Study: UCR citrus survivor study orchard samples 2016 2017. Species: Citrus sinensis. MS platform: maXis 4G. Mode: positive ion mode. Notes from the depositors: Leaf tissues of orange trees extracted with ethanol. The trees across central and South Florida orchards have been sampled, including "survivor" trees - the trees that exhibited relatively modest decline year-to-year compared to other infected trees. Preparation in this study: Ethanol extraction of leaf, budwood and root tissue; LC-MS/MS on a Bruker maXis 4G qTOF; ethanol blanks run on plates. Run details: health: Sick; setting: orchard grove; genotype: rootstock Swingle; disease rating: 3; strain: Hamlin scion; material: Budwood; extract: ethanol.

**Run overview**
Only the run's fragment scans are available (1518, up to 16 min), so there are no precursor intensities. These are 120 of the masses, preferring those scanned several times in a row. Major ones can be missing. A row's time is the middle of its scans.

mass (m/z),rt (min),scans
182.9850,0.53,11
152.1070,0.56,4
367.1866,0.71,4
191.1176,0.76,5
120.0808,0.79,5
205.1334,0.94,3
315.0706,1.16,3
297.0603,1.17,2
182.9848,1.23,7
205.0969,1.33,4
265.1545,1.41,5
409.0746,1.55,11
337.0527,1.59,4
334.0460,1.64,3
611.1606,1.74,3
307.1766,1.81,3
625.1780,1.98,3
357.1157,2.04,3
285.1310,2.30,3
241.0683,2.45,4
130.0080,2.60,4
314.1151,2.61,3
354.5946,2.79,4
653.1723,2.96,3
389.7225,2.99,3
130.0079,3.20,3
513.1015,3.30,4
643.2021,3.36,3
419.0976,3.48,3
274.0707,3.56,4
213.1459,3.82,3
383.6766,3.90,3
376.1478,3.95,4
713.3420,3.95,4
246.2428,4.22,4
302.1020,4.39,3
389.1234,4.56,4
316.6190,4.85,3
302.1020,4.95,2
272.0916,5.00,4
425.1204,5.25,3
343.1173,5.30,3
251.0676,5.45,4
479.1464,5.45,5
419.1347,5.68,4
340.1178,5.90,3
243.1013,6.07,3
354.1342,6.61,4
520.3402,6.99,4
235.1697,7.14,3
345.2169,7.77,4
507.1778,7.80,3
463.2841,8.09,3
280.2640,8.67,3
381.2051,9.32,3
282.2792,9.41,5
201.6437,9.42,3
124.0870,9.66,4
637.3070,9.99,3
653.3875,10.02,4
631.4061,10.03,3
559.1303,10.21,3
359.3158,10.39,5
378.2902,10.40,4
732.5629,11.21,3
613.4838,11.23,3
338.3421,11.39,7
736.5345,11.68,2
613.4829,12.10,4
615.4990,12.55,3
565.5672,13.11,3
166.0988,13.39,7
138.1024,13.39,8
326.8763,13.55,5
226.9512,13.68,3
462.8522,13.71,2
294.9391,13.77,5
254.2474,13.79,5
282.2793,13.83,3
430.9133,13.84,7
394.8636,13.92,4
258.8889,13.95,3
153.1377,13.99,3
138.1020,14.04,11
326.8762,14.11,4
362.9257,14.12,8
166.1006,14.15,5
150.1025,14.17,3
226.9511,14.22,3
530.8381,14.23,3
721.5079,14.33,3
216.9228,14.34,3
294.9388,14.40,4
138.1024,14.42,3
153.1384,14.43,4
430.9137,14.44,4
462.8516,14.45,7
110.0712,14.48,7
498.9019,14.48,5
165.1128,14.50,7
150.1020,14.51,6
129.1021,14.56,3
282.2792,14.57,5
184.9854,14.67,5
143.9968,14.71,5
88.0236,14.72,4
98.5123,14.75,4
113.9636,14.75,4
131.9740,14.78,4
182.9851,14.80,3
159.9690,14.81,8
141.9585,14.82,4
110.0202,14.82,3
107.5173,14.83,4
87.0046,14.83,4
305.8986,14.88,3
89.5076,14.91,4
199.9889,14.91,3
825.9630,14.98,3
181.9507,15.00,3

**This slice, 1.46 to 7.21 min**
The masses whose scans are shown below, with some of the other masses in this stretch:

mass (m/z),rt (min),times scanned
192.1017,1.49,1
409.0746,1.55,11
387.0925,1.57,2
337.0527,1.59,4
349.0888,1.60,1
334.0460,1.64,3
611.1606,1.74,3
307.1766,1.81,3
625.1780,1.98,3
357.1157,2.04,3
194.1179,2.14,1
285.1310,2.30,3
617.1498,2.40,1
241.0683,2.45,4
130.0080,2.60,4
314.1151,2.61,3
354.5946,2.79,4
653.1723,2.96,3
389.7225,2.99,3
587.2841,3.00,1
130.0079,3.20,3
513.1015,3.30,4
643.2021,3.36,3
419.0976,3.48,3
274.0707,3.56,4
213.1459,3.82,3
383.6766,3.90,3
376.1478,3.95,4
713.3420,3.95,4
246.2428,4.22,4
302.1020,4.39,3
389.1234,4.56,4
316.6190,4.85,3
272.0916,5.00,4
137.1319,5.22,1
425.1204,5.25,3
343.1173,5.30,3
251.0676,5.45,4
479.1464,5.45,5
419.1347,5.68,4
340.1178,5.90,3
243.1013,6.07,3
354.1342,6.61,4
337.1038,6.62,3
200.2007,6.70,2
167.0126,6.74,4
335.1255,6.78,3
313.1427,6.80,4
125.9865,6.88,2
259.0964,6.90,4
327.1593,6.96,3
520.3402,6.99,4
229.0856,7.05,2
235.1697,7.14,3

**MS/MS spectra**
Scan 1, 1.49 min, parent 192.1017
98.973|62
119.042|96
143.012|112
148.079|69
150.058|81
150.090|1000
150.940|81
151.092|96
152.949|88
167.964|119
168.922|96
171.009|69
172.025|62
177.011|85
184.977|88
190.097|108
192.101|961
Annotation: Tentative composition C11H14NO2+. Confidence 0.81.
Peaks:
  150.090: C9H12NO+

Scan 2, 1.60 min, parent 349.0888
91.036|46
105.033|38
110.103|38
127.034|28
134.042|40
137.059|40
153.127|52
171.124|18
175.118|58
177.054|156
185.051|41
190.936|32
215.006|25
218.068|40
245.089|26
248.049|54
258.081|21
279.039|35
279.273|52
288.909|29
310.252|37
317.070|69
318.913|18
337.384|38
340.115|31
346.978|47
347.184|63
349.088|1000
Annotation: The ion is C15H18NaO8+. Another ion of the same compound would help confirm this.

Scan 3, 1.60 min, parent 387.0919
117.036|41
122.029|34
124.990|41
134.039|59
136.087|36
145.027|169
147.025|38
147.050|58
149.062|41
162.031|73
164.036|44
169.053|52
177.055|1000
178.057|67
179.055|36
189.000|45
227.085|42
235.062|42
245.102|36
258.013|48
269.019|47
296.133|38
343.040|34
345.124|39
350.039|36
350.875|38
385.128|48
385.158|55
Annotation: Likely formula C16H18O11 ([M+H]+, ion C16H19O11+). This scan alone may not settle the call. Confidence 0.92.
Peaks:
  177.055: C10H9O3+
  145.027: C9H5O2+
Structure candidates for C16H18O11 [M+H]+, most likely first:
  0.26 O-Feruloylgalactaric acid, COc1cc(C=CC(=O)OC(C(=O)O)C(O)C(O)C(O)C(=O)O)ccc1O
  0.74 something else

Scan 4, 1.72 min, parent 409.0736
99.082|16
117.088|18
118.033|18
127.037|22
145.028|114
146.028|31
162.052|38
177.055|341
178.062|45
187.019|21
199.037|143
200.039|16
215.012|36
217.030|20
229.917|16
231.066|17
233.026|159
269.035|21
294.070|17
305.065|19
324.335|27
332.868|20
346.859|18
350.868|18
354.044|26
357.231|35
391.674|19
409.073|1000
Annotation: Comes out with scan 3, and together they fit one molecule, C16H18O11, as [M+H]+ there and [M+Na]+ here. Likely O-Feruloylgalactaric acid, COc1cc(C=CC(=O)OC(C(=O)O)C(O)C(O)C(O)C(=O)O)ccc1O (C16H18O11, [M+Na]+). Confidence 0.81.
Peaks:
  409.073: precursor
  233.026: C6H10NaO8+
  231.066: C13H11O4+
  217.030: C6H10NaO7+
  177.055: C10H9O3+ feruloyl acylium
  145.028: C9H5O2+
  127.037: C4H8NaO3+
  99.082: C6H11O+
Structure candidates for C16H18O11 [M+Na]+, most likely first:
  0.81 O-Feruloylgalactaric acid, COc1cc(C=CC(=O)OC(C(=O)O)C(O)C(O)C(O)C(=O)O)ccc1O
  0.19 something else

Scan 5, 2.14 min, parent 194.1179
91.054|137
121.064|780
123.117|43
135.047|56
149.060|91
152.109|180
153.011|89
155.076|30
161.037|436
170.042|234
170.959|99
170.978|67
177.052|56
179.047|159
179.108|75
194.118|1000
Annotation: The ion is C11H16NO2+.

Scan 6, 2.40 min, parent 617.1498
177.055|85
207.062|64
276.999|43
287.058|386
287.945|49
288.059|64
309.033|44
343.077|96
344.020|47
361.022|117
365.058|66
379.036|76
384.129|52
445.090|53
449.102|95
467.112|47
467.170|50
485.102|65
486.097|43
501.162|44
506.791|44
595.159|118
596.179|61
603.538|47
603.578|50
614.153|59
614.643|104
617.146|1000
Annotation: [M+Na]+ of C27H30O15; a weak lead is Veronicastroside, CC1OC(OC2C(Oc3cc(O)c4c(=O)cc(-c5ccc(O)c(O)c5)oc4c3)OC(CO)C(O)C2O)C(O)C(O)C1O or something close to it. This scan alone may not settle the call. Confidence 0.51.
Peaks:
  617.146: precursor
  485.102: C22H22NaO11+
  445.090: C25H17O8+
  365.058: C9H17O15+
  343.077: C16H16NaO7+
  287.058: C8H15O11+
  207.062: C9H12NaO4+
  177.055: C10H9O3+
Structure candidates for C27H30O15 [M+Na]+, most likely first:
  0.20 Veronicastroside, CC1OC(OC2C(Oc3cc(O)c4c(=O)cc(-c5ccc(O)c(O)c5)oc4c3)OC(CO)C(O)C2O)C(O)C(O)C1O
  0.04 CC1OC(OCC2OC(Oc3c(-c4ccc(O)c(O)c4)oc4cccc(O)c4c3=O)C(O)C(O)C2O)C(O)C(O)C1O
  0.04 Luteolin 7-rutinoside, CC1OC(OCC2OC(Oc3cc(O)c4c(=O)cc(-c5ccc(O)c(O)c5)oc4c3)C(O)C(O)C2O)C(O)C(O)C1O
  0.72 something else

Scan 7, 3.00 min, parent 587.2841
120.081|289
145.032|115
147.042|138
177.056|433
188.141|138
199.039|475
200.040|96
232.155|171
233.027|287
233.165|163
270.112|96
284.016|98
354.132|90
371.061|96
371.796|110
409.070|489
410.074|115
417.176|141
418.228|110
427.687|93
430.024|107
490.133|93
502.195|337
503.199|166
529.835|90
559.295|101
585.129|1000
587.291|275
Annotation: Likely formula C33H38N4O6 ([M+H]+, ion C33H39N4O6+). This scan alone may not settle the call. Confidence 0.72.
Peaks:
  587.291: precursor
  559.295: C32H39N4O5+
  502.195: C28H28N3O6+
  418.228: C29H28N3+
  417.176: C20H25N4O6+
  354.132: C20H20NO5+
  270.112: C16H16NO3+
  233.165: C14H21N2O+
  232.155: C11H22NO4+
  199.039: C12H7O3+
  120.081: C8H10N+

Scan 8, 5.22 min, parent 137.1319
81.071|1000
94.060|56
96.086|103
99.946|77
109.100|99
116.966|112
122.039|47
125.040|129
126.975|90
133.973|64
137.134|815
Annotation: Tentative formulas, best first: C10H17+ 0.61. If C10H17+: fragments: 109.100 C8H13+, 81.071 C6H9+. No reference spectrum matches.

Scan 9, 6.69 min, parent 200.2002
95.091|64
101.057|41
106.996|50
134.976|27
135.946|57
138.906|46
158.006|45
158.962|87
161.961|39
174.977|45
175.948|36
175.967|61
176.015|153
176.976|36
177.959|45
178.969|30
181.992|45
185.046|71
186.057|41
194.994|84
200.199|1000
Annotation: Tentative composition C12H26NO+. This scan alone may not settle the call.

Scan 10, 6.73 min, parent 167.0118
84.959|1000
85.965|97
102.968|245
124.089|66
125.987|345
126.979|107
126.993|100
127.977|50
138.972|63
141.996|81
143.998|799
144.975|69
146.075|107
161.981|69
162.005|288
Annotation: Likely inorganic or metal-containing ion. Confidence 0.80.

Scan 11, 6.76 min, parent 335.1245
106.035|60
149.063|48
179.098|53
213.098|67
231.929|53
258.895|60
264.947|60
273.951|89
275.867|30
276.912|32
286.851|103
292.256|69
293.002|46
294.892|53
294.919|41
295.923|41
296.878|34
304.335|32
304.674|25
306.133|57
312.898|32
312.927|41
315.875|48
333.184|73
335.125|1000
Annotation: The ion is C19H20NaO4+. Another ion of the same compound would help confirm this.

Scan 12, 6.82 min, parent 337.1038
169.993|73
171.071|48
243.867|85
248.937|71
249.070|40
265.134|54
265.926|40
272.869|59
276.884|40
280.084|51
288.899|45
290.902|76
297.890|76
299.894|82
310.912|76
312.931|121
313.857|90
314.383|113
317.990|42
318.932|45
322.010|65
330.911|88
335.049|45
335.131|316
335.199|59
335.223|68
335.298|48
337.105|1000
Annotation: Tentative composition C18H18NaO5+. Another ion of the same compound would help confirm this.

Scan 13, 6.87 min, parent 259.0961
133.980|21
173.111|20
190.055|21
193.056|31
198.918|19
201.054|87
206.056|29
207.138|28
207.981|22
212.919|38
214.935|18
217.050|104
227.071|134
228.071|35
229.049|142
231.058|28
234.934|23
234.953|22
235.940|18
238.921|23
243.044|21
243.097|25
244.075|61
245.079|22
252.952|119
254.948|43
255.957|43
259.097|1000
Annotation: The ion is C15H15O4+.

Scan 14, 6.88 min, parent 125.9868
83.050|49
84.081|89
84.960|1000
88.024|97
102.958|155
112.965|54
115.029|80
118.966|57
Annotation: Tentative composition C3H6Cl2N+. This scan alone may not settle the call. Confidence 0.57.
Peaks:
  84.960: CH3Cl2+

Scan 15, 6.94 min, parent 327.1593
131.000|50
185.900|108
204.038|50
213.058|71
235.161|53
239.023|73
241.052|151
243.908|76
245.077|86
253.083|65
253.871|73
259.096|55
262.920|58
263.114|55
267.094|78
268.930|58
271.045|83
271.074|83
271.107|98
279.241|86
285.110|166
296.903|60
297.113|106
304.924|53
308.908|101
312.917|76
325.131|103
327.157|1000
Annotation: Tentative composition C20H23O4+.

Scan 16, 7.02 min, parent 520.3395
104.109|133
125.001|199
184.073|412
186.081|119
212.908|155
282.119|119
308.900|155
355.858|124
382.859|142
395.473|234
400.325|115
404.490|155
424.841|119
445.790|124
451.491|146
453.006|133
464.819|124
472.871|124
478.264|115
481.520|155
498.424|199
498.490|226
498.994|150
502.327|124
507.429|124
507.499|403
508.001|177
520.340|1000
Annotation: Tentative composition C26H51NO7P+. Some main peaks are unassigned, so the spectrum may be mixed.

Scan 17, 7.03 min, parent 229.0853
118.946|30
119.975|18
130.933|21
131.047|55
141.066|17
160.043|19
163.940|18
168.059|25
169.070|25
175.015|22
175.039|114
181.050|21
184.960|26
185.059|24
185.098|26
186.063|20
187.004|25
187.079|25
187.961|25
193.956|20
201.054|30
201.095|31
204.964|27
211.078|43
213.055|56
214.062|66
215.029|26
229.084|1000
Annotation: The ion is C14H13O3+.

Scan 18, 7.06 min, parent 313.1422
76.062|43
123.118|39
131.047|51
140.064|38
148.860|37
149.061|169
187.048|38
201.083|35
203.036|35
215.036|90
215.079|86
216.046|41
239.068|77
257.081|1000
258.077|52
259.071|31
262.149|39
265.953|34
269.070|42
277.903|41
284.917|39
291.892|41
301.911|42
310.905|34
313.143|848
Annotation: Tentative composition C19H21O4+. Confidence 0.60.
Peaks:
  313.143: precursor
  257.081: C15H13O4+
  239.068: C15H11O3+
  149.061: C9H9O2+

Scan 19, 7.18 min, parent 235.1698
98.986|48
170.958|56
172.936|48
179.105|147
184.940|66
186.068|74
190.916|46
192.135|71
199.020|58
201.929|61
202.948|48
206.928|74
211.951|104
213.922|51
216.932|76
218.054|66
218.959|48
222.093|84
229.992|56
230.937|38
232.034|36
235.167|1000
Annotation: The ion is C15H23O2+. This scan alone may not settle the call.

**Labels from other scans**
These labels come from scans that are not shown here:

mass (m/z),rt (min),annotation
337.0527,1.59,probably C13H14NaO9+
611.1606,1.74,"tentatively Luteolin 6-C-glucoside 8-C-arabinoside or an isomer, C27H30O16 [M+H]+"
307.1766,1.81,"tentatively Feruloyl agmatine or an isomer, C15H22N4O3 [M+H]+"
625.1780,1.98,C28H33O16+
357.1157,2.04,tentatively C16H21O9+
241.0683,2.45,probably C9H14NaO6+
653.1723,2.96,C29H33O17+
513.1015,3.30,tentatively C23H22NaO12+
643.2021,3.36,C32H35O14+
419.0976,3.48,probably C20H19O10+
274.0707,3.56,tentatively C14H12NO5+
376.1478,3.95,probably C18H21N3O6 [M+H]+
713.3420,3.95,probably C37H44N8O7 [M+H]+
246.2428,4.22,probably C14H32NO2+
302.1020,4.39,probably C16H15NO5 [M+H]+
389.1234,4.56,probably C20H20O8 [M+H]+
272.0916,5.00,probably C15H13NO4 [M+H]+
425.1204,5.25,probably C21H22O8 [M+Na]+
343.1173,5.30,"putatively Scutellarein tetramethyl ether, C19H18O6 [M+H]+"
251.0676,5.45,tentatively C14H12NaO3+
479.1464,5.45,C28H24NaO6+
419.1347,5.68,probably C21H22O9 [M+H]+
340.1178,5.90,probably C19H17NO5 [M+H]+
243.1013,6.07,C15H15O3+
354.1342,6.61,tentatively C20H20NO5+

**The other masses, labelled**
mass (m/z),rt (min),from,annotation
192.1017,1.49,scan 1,tentatively C11H14NO2+
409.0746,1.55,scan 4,"likely O-Feruloylgalactaric acid, C16H18O11 [M+Na]+"
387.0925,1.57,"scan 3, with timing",probably [M+H]+ of the molecule that gives 409.0746 (likely O-Feruloylgalactaric acid)
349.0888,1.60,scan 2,probably C15H18NaO8+
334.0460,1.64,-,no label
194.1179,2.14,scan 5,probably C11H16NO2+
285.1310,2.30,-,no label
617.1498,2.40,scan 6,"tentatively Veronicastroside or an isomer, C27H30O15 [M+Na]+"
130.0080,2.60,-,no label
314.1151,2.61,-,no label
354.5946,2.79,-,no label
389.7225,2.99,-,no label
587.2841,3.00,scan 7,probably C33H38N4O6 [M+H]+
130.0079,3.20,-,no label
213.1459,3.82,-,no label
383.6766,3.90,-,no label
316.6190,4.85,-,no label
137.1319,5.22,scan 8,no label
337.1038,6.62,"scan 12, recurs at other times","tentatively C18H18NaO5+ (perhaps background, or a peak's tail)"
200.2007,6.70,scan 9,tentatively C12H26NO+
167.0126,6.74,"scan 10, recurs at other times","probably an inorganic or metal-containing ion (perhaps background, or a peak's tail)"
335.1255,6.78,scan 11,probably C19H20NaO4+
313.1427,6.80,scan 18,tentatively C19H21O4+
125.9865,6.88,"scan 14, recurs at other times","tentatively C3H6Cl2N+ (perhaps background, or a peak's tail)"
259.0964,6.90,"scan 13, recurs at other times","probably C15H15O4+ (perhaps background, or a peak's tail)"
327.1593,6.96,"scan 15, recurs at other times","tentatively C20H23O4+ (perhaps background, or a peak's tail)"
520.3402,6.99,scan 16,tentatively C26H51NO7P+ (the spectrum may be mixed)
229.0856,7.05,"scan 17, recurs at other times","probably C14H13O3+ (perhaps background, or a peak's tail)"
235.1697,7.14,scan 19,probably C15H23O2+

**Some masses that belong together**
- At 1.55 min, 2 masses probably come from one molecule, likely O-Feruloylgalactaric acid (C16H18O11): 409.0746 [M+Na]+ and 387.0925 [M+H]+.